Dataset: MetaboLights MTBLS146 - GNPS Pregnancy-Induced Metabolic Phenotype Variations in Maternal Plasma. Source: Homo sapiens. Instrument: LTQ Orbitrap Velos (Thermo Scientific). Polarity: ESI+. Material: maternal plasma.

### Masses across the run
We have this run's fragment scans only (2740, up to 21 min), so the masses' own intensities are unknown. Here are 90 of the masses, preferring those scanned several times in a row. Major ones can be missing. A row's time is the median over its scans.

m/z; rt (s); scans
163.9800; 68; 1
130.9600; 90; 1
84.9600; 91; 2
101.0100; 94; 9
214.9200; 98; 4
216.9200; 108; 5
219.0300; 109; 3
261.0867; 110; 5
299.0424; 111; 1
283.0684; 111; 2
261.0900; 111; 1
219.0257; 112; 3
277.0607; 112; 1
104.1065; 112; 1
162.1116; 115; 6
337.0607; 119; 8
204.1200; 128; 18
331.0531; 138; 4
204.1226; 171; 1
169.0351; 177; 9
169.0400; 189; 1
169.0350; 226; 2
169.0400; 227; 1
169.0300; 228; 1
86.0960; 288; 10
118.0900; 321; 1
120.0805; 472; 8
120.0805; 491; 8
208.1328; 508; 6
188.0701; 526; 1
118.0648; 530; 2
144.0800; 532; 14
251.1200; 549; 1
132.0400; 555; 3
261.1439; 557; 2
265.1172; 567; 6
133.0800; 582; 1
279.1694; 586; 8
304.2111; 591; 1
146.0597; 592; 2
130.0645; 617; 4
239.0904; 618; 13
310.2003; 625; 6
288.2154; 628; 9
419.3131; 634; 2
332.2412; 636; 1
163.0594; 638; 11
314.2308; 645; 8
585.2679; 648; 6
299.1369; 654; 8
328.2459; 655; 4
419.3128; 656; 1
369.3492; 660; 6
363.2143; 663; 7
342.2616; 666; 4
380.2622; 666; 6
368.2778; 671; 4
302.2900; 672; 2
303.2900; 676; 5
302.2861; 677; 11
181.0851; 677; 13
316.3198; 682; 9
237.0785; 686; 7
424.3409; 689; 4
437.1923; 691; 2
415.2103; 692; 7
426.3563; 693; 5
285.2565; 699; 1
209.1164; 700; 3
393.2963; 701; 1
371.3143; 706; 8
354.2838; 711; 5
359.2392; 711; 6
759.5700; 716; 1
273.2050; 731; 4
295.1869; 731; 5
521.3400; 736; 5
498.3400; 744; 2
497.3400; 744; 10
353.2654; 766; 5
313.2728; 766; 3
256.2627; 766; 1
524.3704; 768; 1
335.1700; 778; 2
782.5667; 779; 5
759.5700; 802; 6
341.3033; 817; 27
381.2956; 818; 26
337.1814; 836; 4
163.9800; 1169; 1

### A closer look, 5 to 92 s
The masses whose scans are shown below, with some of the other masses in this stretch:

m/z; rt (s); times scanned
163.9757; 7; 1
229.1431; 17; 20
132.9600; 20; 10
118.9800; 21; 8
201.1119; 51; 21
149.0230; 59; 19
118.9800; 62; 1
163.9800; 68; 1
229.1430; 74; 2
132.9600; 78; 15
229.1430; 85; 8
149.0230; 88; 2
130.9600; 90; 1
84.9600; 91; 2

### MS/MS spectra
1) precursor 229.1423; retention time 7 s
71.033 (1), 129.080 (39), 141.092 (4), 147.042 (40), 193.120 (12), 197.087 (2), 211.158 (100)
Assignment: Composition C12H21O4+; not identified further. A better scan would help confirm this. Some main peaks are unassigned, so the spectrum may be mixed.

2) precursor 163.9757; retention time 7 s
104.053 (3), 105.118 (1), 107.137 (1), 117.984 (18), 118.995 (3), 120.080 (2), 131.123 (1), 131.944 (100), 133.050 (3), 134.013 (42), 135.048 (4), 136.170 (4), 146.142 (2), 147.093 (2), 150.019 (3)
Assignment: Reads as inorganic or metal-containing ion. A better scan would help confirm this. Confidence 0.57.

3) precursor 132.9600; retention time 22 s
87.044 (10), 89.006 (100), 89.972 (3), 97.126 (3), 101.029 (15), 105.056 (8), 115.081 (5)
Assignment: Reads as inorganic or metal-containing ion. A better scan would help confirm this. Confidence 0.78.

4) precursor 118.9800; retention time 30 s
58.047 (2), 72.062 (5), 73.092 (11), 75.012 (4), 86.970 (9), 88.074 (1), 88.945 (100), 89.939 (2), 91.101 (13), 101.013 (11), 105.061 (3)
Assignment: Reads as inorganic or metal-containing ion. A better scan would help confirm this. Confidence 0.78.

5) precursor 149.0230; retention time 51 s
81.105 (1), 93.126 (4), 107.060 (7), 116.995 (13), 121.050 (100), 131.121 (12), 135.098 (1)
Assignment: Tentative composition C8H5O3+. A better scan would help confirm this. Some main peaks are unassigned, so the spectrum may be mixed.

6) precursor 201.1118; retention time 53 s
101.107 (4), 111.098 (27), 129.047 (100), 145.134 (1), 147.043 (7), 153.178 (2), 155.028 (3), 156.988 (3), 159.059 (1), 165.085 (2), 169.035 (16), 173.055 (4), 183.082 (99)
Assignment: Tentative composition C10H17O4+. A better scan would help confirm this. Some main peaks are unassigned, so the spectrum may be mixed.

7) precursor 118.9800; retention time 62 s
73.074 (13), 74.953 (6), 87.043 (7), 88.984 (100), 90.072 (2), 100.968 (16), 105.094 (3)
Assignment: Reads as inorganic or metal-containing ion. A better scan would help confirm this. Confidence 0.78.

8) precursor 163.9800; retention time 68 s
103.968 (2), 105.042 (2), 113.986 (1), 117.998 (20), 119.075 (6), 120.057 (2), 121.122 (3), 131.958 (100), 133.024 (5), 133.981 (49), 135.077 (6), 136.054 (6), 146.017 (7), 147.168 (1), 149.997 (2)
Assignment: Reads as inorganic or metal-containing ion. A better scan would help confirm this. Confidence 0.78.

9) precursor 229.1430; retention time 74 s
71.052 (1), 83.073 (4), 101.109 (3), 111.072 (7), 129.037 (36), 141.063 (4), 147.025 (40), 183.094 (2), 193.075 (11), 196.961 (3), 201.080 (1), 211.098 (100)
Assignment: Tentative composition C12H21O4+. A better scan would help confirm this. Some main peaks are unassigned, so the spectrum may be mixed.

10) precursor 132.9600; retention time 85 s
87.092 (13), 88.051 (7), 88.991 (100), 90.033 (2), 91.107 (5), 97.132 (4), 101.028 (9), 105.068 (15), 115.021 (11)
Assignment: Reads as inorganic or metal-containing ion. A better scan would help confirm this. Confidence 0.78.

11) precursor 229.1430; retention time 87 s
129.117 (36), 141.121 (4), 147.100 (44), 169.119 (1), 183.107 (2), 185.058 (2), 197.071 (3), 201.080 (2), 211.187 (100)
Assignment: Composition C12H21O4+; not identified further. A better scan would help confirm this. Some main peaks are unassigned, so the spectrum may be mixed.

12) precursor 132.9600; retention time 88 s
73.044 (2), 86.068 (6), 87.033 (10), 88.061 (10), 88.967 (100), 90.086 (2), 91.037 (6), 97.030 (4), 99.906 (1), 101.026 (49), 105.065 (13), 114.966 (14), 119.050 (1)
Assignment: Reads as inorganic or metal-containing ion. A better scan would help confirm this. Confidence 0.78.

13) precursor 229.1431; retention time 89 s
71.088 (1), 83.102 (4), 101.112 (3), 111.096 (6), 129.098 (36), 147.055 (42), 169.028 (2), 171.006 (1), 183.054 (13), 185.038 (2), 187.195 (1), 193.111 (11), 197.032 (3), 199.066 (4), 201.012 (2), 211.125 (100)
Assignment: Tentative composition C12H21O4+. A better scan would help confirm this. Some main peaks are unassigned, so the spectrum may be mixed.

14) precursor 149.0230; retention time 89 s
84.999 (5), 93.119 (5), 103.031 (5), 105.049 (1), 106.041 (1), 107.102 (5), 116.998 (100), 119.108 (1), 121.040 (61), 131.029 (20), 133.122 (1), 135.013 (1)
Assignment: Tentative composition C8H5O3+. A better scan would help confirm this.

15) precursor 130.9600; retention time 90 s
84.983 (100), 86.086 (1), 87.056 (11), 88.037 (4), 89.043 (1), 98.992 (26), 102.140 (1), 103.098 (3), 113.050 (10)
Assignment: Reads as inorganic or metal-containing ion. A better scan would help confirm this. Confidence 0.78.

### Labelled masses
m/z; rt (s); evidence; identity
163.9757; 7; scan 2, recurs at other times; probably an inorganic or metal-containing ion (perhaps background, or a peak's tail)
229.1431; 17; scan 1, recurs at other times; probably C12H21O4+ (the spectrum may be mixed) (perhaps background, or a peak's tail)
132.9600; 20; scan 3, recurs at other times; probably an inorganic or metal-containing ion (perhaps background, or a peak's tail)
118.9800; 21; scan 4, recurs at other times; probably an inorganic or metal-containing ion (perhaps background, or a peak's tail)
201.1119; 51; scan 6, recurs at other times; tentatively C10H17O4+ (the spectrum may be mixed) (perhaps background, or a peak's tail)
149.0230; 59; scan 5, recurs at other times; tentatively C8H5O3+ (the spectrum may be mixed) (perhaps background, or a peak's tail)
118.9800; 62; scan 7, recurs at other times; probably an inorganic or metal-containing ion (perhaps background, or a peak's tail)
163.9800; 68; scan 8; probably an inorganic or metal-containing ion
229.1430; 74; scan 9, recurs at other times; tentatively C12H21O4+ (the spectrum may be mixed) (perhaps background, or a peak's tail)
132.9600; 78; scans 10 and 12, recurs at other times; probably an inorganic or metal-containing ion (perhaps background, or a peak's tail)
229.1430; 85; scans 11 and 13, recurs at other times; probably C12H21O4+ (the spectrum may be mixed) (perhaps background, or a peak's tail)
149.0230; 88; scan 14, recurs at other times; tentatively C8H5O3+ (perhaps background, or a peak's tail)
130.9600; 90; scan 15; probably an inorganic or metal-containing ion
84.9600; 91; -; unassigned